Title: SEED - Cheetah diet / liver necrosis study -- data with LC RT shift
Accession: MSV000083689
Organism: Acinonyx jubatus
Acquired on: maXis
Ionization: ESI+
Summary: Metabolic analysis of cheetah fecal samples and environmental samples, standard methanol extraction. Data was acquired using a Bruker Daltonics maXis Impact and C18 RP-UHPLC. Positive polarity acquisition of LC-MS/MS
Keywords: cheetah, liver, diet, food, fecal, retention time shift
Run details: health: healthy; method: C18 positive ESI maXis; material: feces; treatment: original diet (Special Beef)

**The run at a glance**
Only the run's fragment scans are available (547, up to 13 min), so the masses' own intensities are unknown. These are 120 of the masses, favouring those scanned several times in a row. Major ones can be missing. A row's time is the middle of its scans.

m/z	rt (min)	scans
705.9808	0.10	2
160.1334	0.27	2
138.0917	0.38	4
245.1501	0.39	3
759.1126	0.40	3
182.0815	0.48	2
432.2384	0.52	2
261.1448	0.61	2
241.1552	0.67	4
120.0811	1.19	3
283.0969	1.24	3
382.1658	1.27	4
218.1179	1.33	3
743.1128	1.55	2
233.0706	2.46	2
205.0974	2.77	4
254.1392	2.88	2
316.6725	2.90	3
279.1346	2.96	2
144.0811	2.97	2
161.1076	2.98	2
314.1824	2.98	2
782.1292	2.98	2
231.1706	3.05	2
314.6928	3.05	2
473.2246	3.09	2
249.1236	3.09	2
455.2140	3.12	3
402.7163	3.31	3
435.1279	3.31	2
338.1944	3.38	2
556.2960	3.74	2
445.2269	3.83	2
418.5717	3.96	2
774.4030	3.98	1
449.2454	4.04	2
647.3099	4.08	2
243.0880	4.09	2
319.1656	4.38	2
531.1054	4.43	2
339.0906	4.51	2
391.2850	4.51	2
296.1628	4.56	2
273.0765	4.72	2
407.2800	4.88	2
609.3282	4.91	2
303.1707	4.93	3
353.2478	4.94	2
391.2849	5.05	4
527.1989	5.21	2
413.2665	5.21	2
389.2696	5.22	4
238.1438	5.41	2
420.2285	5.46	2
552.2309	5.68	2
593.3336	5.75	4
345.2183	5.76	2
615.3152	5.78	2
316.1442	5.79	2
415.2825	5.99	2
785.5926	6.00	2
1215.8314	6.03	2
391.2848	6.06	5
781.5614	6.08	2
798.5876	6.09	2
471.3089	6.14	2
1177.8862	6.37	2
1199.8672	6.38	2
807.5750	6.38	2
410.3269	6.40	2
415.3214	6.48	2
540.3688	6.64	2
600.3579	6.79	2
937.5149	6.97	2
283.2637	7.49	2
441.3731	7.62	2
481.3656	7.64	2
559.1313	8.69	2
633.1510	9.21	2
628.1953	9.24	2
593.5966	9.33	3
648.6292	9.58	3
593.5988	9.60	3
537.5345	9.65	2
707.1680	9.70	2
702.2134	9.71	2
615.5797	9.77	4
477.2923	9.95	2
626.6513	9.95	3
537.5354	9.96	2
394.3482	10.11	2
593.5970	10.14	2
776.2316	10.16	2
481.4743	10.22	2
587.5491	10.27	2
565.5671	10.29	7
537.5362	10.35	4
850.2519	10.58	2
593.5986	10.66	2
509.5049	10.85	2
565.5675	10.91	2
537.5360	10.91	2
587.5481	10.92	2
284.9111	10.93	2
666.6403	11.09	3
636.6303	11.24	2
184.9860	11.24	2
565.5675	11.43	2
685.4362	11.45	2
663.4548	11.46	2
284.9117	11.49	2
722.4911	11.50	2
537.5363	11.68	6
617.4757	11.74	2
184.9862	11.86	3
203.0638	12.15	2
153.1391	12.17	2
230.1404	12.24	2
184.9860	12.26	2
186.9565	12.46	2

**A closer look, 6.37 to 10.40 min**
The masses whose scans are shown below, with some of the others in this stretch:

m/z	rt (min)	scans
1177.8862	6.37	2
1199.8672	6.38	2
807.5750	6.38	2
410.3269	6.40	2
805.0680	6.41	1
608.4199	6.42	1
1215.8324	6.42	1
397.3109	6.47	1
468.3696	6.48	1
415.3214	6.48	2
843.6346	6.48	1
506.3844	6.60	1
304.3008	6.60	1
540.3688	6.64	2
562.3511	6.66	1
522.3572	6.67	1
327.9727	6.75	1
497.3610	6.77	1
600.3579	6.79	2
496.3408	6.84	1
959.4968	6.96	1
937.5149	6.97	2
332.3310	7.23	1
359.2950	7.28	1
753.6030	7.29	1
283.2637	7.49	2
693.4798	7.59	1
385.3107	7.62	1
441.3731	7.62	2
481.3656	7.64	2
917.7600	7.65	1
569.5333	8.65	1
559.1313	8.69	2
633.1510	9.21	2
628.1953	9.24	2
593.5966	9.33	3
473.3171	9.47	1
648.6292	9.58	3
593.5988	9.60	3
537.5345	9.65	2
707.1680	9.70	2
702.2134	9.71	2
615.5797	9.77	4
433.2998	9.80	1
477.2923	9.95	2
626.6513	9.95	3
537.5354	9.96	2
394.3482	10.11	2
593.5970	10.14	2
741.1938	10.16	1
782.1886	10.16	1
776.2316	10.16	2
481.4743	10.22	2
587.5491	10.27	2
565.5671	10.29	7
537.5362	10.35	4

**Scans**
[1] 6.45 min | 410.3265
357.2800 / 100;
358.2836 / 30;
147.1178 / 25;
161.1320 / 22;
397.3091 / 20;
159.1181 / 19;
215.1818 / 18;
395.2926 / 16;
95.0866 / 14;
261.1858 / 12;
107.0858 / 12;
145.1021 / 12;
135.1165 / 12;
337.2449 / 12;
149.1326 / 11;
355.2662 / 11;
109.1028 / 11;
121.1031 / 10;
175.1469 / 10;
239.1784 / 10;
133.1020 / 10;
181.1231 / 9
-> Ion formula C24H44NO4+; adduct and structure open. A better scan would help confirm this.
Possible structures for C24H40O4 [M+NH4]+ (probability): Hyodeoxycholic acid, CC(CCC(=O)O)C1CCC2C3CC(O)C4CC(O)CCC4(C)C3CCC12C, p=7% | Deoxycholic acid, CC(CCC(=O)O)C1CCC2C3CCC4CC(O)CCC4(C)C3CC(O)C12C, p=5% | none of these, p=88%
Assigned peaks: 95.0866 C7H11+ | 107.0858 C8H11+ | 133.1020 C10H13+ | 135.1165 C10H15+ | 145.1021 C11H13+ | 147.1178 C11H15+ | 149.1326 C11H17+ | 159.1181 C12H15+ | 161.1320 C12H17+ | 181.1231 C11H17O2+ | 357.2800 C24H37O2+ (loss of 2 H2O + NH3)

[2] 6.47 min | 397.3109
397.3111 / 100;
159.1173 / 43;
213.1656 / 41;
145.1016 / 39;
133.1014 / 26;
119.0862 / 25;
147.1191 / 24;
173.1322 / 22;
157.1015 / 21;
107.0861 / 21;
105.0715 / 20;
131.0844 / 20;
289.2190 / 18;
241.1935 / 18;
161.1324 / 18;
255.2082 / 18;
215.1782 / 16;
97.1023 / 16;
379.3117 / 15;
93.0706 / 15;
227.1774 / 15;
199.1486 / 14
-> Ion formula C27H41O2+; adduct and structure open. A better scan would help confirm this.
Assigned peaks: 93.0706 C7H9+ | 97.1023 C7H13+ | 107.0861 C8H11+ | 119.0862 C9H11+ | 133.1014 C10H13+ | 145.1016 C11H13+ | 157.1015 C12H13+ | 159.1173 C12H15+ | 161.1324 C12H17+ | 173.1322 C13H17+ | 199.1486 C15H19+ | 397.3111 precursor

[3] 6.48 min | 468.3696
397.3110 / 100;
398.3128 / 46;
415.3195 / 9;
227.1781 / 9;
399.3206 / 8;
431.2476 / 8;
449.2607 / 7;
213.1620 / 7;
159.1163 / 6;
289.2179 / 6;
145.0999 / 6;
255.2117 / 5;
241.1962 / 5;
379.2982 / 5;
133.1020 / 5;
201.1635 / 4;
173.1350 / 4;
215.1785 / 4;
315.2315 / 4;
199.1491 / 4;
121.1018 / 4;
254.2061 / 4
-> Likely trihydroxycholestanoic acid, CC(CCCC(C)C1CCC2C3C(O)CC4CC(O)CCC4(C)C3CC(O)C12C)C(=O)O or a close isomer (C27H46O5, [M+NH4]+). Class: Steroids and steroid derivatives. A better scan would help confirm this.
Possible structures for C27H46O5 [M+NH4]+ (probability): trihydroxycholestanoic acid, CC(CCCC(C)C1CCC2C3C(O)CC4CC(O)CCC4(C)C3CC(O)C12C)C(=O)O, p=10% | CCCC1C(O)C2C(CC(O)C3(C)C(C(C)CCC(=O)O)CCC23)C2(C)CCC(O)CC12, p=6% | 1beta,3alpha,7alpha-trihydroxy-5beta-cholestan-26-oic acid, CC(CCCC(C)C1CCC2C3C(O)CC4CC(O)CC(O)C4(C)C3CCC12C)C(=O)O, p=5% | CC(CCCC(C)C1CC(O)C2C3C(O)CC4CC(O)CCC4(C)C3CCC12C)C(=O)O, p=4% | none of these, p=75%
Assigned peaks: 133.1020 C10H13+ | 159.1163 C12H15+ | 201.1635 C15H21+ | 241.1962 C18H25+ | 255.2117 C19H27+ | 397.3110 C27H41O2+

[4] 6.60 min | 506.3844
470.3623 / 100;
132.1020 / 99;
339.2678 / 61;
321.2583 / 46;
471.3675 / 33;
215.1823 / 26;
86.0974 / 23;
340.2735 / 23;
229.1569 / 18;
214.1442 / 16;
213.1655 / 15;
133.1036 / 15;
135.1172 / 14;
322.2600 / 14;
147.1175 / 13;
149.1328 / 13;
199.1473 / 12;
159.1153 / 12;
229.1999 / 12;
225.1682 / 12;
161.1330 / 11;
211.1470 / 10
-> Likely leucinodeoxycholic acid, CC(C)CC(NC(=O)CCC(C)C1CCC2C3CCC4CC(O)CCC4(C)C3CC(O)C12C)C(=O)O or a close isomer (C30H51NO5, [M+H]+).

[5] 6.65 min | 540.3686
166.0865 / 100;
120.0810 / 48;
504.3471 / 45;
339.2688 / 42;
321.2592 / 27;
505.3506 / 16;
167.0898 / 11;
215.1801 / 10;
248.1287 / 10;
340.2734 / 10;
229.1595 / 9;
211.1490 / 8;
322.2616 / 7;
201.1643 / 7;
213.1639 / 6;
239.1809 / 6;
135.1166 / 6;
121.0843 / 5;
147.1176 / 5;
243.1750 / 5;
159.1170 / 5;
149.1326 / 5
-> C33H49NO5, seen as [M+H]+. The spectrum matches Phe-DCA, O=C(O)C(Cc1ccccc1)NC(=O)CCC(C)C1CCC2C3CCC4CC(O)CCC4(C)C3CC(O)C12C (MSI level 2). The spectrum does not separate it from Phenylalanine conjugated chenodeoxycholic acid (CC(CCC(=O)NC(Cc1ccccc1)C(=O)O)C1CCC2C3C(O)CC4CC(O)CCC4(C)C3CCC12C).
Assigned peaks: 120.0810 C8H10N+ | 135.1166 C10H15+ | 147.1176 C11H15+ | 149.1326 C11H17+ | 159.1170 C12H15+ | 166.0865 C9H12NO2+ | 201.1643 C15H21+ | 211.1490 C16H19+ | 213.1639 C16H21+ | 215.1801 C16H23+ | 229.1595 C16H21O+ | 239.1809 C18H23+ | 243.1750 C17H23O+ | 248.1287 C14H18NO3+ | 321.2592 C24H33+ | 339.2688 C24H35O+ | 504.3471 C33H46NO3+ (loss of 2 H2O)

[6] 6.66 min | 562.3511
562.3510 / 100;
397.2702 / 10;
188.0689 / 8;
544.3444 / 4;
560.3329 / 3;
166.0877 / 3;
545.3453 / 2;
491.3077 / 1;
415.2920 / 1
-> Appears at about the same time as scan 5, and together they fit one molecule, C33H49NO5, as [M+H]+ there and [M+Na]+ here. That would make the ion C33H49NNaO5+.

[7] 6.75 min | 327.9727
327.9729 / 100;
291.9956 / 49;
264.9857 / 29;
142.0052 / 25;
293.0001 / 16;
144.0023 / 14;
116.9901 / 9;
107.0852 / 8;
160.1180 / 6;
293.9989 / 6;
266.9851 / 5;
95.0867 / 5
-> Ion C9H6Cl2F6NO+, likely [M+H]+ of C9H5Cl2F6NO; structure open.
Possible structures for C9H5Cl2F6NO [M+H]+ (probability): 2,5-dichloro-4-(1,1,2,3,3,3-hexafluoropropoxy)aniline, Nc1cc(Cl)c(OC(F)(F)C(F)C(F)(F)F)cc1Cl, p=48% | Nc1c(Cl)cc(OC(F)(F)C(F)C(F)(F)F)cc1Cl (in silico), p=3% | none of these, p=49%
Assigned peaks: 116.9901 C5H3ClF+ | 142.0052 C6H5ClNO+ | 264.9857 C8H4ClF6O+ (loss of CH2ClN) | 291.9956 C9H5ClF6NO+ (loss of HCl) | 327.9729 precursor

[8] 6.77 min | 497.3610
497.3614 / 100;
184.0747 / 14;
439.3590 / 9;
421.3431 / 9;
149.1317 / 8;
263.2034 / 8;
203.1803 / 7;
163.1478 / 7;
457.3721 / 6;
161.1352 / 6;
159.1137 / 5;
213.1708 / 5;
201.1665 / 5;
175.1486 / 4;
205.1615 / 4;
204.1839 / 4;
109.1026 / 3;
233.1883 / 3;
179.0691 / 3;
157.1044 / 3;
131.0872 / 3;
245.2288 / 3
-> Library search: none. No confident formula. Low-mass fragments fit 159.1137 C7H15N2O2+.

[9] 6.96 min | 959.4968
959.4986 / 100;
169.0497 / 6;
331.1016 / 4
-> Ion C49H76NaO17+, likely [M+Na]+ of C49H76O17; structure open. This ion alone may not settle the call.
Assigned peaks: 169.0497 C8H9O4+ | 331.1016 C12H20NaO9+ | 959.4986 precursor

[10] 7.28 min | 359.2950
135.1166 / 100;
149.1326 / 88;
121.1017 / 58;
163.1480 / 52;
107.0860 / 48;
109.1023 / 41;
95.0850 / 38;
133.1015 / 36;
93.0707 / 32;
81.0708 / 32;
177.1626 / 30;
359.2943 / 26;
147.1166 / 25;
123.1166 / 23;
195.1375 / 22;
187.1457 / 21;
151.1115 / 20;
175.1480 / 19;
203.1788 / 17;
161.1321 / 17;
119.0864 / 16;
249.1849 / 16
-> Tentatively Lithocholic acid, CC(CCC(=O)O)C1CCC2C3CCC4CC(O)CCC4(C)C3CCC12C or a related isomer (C24H40O3, [M+H-H2O]+). Class: Steroids and steroid derivatives.
Possible structures for C24H40O3 [M+H-H2O]+ (probability): Lithocholic acid, CC(CCC(=O)O)C1CCC2C3CCC4CC(O)CCC4(C)C3CCC12C, p=47% | CC(CCC(=O)O)C1CCC2C3CCC4CCCC(O)C4(C)C3CCC12C, p=4% | CC(CCC1CCC2C3CCC4CC(O)CCC4(C)C3CCC12C)C(=O)O, p=3% | none of these, p=46%
Assigned peaks: 81.0708 C6H9+ | 93.0707 C7H9+ | 95.0850 C7H11+ | 107.0860 C8H11+ | 109.1023 C8H13+ | 119.0864 C9H11+ | 121.1017 C9H13+ | 123.1166 C9H15+ | 133.1015 C10H13+ | 135.1166 C10H15+ | 147.1166 C11H15+ | 149.1326 C11H17+ | 151.1115 C10H15O+ | 161.1321 C12H17+ | 163.1480 C12H19+ | 175.1480 C13H19+ | 195.1375 C12H19O2+ | 249.1849 C16H25O2+ | 359.2943 precursor

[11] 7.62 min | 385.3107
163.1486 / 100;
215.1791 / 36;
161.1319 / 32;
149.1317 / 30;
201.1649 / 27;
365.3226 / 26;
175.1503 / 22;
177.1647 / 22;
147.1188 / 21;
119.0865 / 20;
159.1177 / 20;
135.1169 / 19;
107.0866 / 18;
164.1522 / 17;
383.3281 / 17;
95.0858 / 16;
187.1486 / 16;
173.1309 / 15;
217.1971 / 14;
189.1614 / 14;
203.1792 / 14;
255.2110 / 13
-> Ion formula C26H41O2+; adduct and structure open.
Assigned peaks: 95.0858 C7H11+ | 107.0866 C8H11+ | 119.0865 C9H11+ | 135.1169 C10H15+ | 159.1177 C12H15+ | 163.1486 C12H19+ | 177.1647 C13H21+ | 187.1486 C14H19+ | 201.1649 C15H21+ | 203.1792 C15H23+ | 215.1791 C16H23+ | 255.2110 C19H27+

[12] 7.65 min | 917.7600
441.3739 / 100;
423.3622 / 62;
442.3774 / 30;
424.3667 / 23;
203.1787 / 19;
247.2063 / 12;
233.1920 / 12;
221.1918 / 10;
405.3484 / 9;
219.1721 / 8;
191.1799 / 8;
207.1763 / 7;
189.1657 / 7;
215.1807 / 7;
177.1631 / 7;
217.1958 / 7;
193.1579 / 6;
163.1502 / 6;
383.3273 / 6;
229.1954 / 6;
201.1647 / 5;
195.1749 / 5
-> Ion formula C60H101O6+; adduct and structure open. A better scan would help confirm this.
Assigned peaks: 191.1799 C14H23+ | 195.1749 C13H23O+ | 201.1647 C15H21+ | 215.1807 C16H23+ | 217.1958 C16H25+ | 229.1954 C17H25+ | 247.2063 C17H27O+ | 423.3622 C30H47O+ | 441.3739 C30H49O2+

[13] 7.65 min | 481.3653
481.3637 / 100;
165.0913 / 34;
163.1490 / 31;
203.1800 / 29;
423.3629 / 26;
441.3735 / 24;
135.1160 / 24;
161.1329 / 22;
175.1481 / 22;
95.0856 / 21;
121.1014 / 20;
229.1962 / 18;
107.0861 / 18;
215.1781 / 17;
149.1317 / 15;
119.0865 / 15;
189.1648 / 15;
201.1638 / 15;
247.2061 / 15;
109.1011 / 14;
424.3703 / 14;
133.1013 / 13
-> Ion C30H50NaO3+, likely [M+Na]+ of C30H50O3; structure open.
Assigned peaks: 95.0856 C7H11+ | 107.0861 C8H11+ | 109.1011 C8H13+ | 119.0865 C9H11+ | 121.1014 C9H13+ | 133.1013 C10H13+ | 161.1329 C12H17+ | 163.1490 C12H19+ | 165.0913 C10H13O2+ | 175.1481 C13H19+ | 189.1648 C14H21+ | 201.1638 C15H21+ | 203.1800 C15H23+ | 229.1962 C17H25+ | 247.2061 C17H27O+ | 423.3629 C30H47O+ | 441.3735 C30H49O2+ (loss of HNaO) | 481.3637 precursor

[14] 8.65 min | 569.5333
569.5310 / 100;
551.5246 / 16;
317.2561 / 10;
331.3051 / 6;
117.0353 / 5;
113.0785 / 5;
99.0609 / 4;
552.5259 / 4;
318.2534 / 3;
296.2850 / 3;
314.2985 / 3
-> Likely inorganic or metal-containing ion. A better scan would help confirm this.

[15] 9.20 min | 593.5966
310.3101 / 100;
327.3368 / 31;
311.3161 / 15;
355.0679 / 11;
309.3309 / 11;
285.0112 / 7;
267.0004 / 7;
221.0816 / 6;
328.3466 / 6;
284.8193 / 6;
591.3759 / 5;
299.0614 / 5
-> Tentative composition C38H77N2O2+. The call may need more than this one scan.
Possible structures for C38H76N2O2 [M+H]+ (probability): CCCCCCCCCCCCCCCCCC(=O)NCCNC(=O)CCCCCCCCCCCCCCCCC, p=36% | none of these, p=64%
Assigned peaks: 310.3101 C20H40NO+ | 327.3368 C20H43N2O+

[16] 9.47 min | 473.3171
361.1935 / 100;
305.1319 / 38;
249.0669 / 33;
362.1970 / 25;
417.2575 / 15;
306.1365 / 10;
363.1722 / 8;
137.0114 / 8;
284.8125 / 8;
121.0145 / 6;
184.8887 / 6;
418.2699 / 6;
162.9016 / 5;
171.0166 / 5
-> Ion C29H46O3P+, likely [M+H]+ of C29H45O3P; structure open.
Possible structures for C29H45O3P [M+H]+ (probability): CC(C)(C)c1ccc(OP(C)(=O)Oc2ccc(C(C)(C)C)cc2C(C)(C)C)c(C(C)(C)C)c1, p=25% | bis(2,4-ditert-butylphenyl) methyl phosphite, COP(Oc1ccc(C(C)(C)C)cc1C(C)(C)C)Oc1ccc(C(C)(C)C)cc1C(C)(C)C, p=14% | Cc1cc(C(C)(C)C)c(OP(O)Oc2ccc(C(C)(C)C)cc2C(C)(C)C)c(C(C)(C)C)c1, p=11% | none of these, p=50%
Assigned peaks: 305.1319 C17H22O3P+ | 361.1935 C21H30O3P+ | 417.2575 C25H38O3P+ (loss of C4H8)

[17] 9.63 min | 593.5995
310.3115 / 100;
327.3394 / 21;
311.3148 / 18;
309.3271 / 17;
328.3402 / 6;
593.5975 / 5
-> Likely CCCCCCCCCCCCCCCCCC(=O)NCCNC(=O)CCCCCCCCCCCCCCCCC or a close isomer (C38H76N2O2, [M+H]+).
Assigned peaks: 309.3271 C20H41N2+ | 310.3115 C20H40NO+ | 593.5975 precursor

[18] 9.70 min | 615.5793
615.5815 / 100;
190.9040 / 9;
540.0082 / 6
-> Ion formula C38H76N2NaO2+; adduct and structure open. This ion alone may not settle the call.

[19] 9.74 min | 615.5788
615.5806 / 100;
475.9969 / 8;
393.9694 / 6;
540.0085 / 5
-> Ion formula C38H76N2NaO2+; adduct and structure open. This ion alone may not settle the call.

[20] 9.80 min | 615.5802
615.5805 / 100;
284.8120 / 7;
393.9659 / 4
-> Ion formula C38H76N2NaO2+; adduct and structure open. This ion alone may not settle the call.

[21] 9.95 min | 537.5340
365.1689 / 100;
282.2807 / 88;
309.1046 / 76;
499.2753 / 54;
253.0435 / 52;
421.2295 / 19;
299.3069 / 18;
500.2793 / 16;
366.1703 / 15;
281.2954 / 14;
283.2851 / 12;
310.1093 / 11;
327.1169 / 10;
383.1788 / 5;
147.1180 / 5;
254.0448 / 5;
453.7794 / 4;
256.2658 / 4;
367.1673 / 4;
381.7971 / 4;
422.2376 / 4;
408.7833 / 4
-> Ion formula C34H69N2O2+; adduct and structure open. Much of the strong signal is not assigned to this ion.

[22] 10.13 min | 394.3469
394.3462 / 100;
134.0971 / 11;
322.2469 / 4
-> [M+H]+ of C28H43N; best candidate, uncertain: DODPA, CC(C)(C)CC(C)(C)c1ccc(Nc2ccc(C(C)(C)CC(C)(C)C)cc2)cc1.
Possible structures for C28H43N [M+H]+ (probability): DODPA, CC(C)(C)CC(C)(C)c1ccc(Nc2ccc(C(C)(C)CC(C)(C)C)cc2)cc1, p=57% | CCCCCC(C)(C)c1ccc(Nc2ccc(C(C)(C)CCCCC)cc2)cc1, p=4% | none of these, p=39%
Assigned peaks: 134.0971 C9H12N+ | 394.3462 precursor

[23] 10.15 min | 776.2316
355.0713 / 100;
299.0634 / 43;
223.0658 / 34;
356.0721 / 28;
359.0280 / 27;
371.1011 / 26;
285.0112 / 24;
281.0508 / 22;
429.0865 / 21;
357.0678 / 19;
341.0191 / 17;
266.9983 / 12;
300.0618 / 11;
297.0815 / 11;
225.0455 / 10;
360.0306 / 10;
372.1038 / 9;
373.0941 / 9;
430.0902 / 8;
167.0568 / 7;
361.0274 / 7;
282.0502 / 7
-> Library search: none. No confident formula. Low-mass fragments fit 167.0568 C6H7N4O2+.

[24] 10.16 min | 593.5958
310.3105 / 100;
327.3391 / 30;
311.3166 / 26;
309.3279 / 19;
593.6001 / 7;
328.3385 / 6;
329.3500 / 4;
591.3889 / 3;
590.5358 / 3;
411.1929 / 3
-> Likely CCCCCCCCCCCCCCCCCC(=O)NCCNC(=O)CCCCCCCCCCCCCCCCC or a close isomer (C38H76N2O2, [M+H]+).
Assigned peaks: 309.3279 C20H41N2+ | 310.3105 C20H40NO+ | 327.3391 C20H43N2O+ | 593.6001 precursor

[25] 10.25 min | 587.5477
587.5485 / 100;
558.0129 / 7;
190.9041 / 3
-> Ion formula C36H72N2NaO2+; adduct and structure open. This ion alone may not settle the call.

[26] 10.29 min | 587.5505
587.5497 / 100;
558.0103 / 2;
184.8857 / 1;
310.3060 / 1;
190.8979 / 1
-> Ion formula C36H72N2NaO2+; adduct and structure open. This ion alone may not settle the call.

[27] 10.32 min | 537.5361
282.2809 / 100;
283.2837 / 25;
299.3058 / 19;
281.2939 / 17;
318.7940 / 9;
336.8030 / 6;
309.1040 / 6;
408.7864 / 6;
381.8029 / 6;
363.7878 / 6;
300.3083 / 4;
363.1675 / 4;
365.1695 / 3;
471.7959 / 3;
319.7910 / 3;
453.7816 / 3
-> Tentatively N-[2-(hexadecanoylamino)ethyl]hexadecanamide, CCCCCCCCCCCCCCCC(=O)NCCNC(=O)CCCCCCCCCCCCCCC or a related isomer (C34H68N2O2, [M+H]+).
Assigned peaks: 282.2809 C18H36NO+ | 299.3058 C18H39N2O+

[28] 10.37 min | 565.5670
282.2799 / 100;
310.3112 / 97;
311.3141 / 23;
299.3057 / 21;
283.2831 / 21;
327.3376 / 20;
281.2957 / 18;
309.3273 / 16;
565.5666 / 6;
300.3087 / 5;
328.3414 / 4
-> Likely N-[2-(hexadecanoylamino)ethyl]octadecanamide, CCCCCCCCCCCCCCCCCC(=O)NCCNC(=O)CCCCCCCCCCCCCCC or a close isomer (C36H72N2O2, [M+H]+).
Assigned peaks: 281.2957 C18H37N2+ | 282.2799 C18H36NO+ | 299.3057 C18H39N2O+ | 309.3273 C20H41N2+ | 310.3112 C20H40NO+ | 327.3376 C20H43N2O+ | 565.5666 precursor

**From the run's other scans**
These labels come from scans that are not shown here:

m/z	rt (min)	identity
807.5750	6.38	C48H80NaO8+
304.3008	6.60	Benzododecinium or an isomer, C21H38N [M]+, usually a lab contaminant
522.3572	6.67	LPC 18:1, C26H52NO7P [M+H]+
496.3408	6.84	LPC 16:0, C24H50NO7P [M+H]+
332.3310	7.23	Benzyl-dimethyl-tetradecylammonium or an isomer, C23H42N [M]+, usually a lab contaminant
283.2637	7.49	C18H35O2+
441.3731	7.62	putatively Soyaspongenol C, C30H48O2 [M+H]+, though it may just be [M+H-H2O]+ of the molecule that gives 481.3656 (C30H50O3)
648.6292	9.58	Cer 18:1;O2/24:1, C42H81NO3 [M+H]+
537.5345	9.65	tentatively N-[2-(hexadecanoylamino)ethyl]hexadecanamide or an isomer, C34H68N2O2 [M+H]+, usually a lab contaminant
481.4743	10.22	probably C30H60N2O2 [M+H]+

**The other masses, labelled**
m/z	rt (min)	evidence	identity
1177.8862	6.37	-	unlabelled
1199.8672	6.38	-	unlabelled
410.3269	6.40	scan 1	probably C24H44NO4+
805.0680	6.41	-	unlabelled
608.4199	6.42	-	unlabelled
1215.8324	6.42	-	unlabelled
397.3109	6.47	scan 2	probably C27H41O2+
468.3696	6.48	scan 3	likely trihydroxycholestanoic acid or an isomer, C27H46O5 [M+NH4]+
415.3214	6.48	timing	probably [M+H-2H2O]+ of the molecule that gives 468.3696 (likely trihydroxycholestanoic acid or an isomer)
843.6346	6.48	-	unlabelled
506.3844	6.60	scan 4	likely leucinodeoxycholic acid or an isomer, C30H51NO5 [M+H]+
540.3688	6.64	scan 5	putatively Phe-DCA or an isomer, C33H49NO5 [M+H]+
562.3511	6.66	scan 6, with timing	probably [M+Na]+ of the molecule that gives 540.3688 (putatively Phe-DCA or an isomer)
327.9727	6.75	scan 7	probably C9H5Cl2F6NO [M+H]+
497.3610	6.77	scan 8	unlabelled
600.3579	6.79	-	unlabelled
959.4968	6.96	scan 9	probably C49H76O17 [M+Na]+
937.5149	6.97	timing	probably [M+H]+ of the molecule that gives 959.4968 (C49H76O17)
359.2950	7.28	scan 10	tentatively Lithocholic acid or an isomer, C24H40O3 [M+H-H2O]+
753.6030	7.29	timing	probably [2M+H]+ of the molecule that gives 359.2950 (tentatively Lithocholic acid or an isomer)
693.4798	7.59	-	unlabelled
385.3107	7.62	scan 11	C26H41O2+
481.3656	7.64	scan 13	probably C30H50O3 [M+Na]+
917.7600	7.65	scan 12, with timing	probably [2M+H]+ of the molecule that gives 481.3656 (C30H50O3)
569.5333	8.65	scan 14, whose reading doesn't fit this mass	unlabelled
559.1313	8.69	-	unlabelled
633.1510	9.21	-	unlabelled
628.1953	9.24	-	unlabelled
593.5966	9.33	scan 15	tentatively C38H77N2O2+
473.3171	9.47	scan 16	probably C29H45O3P [M+H]+
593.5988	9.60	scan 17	likely CCCCCCCCCCCCCCCCCC(=O)NCCNC(=O)CCCCCCCCCCCCCCCCC or an isomer, C38H76N2O2 [M+H]+, usually a lab contaminant
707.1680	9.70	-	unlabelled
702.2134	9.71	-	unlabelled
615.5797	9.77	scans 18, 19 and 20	probably C38H76N2NaO2+
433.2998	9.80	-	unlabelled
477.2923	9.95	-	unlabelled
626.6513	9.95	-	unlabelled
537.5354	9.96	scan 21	probably C34H69N2O2+ (the spectrum may be mixed)
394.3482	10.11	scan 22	tentatively DODPA, C28H43N [M+H]+, usually a lab contaminant
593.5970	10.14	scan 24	likely CCCCCCCCCCCCCCCCCC(=O)NCCNC(=O)CCCCCCCCCCCCCCCCC or an isomer, C38H76N2O2 [M+H]+, usually a lab contaminant
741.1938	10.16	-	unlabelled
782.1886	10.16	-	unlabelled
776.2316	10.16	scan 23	unlabelled
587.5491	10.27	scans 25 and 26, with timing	probably [M+Na]+ of the molecule that gives 565.5671 (likely N-[2-(hexadecanoylamino)ethyl]octadecanamide or an isomer), usually a lab contaminant
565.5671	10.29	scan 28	likely N-[2-(hexadecanoylamino)ethyl]octadecanamide or an isomer, C36H72N2O2 [M+H]+, usually a lab contaminant
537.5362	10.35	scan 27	tentatively N-[2-(hexadecanoylamino)ethyl]hexadecanamide or an isomer, C34H68N2O2 [M+H]+, usually a lab contaminant

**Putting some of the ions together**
- At 6.48 min, 2 masses probably come from one molecule, likely trihydroxycholestanoic acid or an isomer (C27H46O5): 468.3696 [M+NH4]+ and 415.3214 [M+H-2H2O]+.
- At 6.64 min, 2 masses probably come from one molecule, putatively Phe-DCA or an isomer (C33H49NO5): 540.3688 [M+H]+ and 562.3511 [M+Na]+.
- At 6.96 min, 2 masses probably come from one molecule, C49H76O17: 959.4968 [M+Na]+ and 937.5149 [M+H]+.
- At 7.28 min, 2 masses probably come from one molecule, tentatively Lithocholic acid or an isomer (C24H40O3): 359.2950 [M+H-H2O]+ and 753.6030 [2M+H]+.
- At 7.64 min, 2 masses probably come from one molecule, C30H50O3: 481.3656 [M+Na]+ and 917.7600 [2M+H]+.
- At 10.29 min, 2 masses probably come from one molecule, likely N-[2-(hexadecanoylamino)ethyl]octadecanamide or an isomer (C36H72N2O2), usually a lab contaminant: 565.5671 [M+H]+ and 587.5491 [M+Na]+.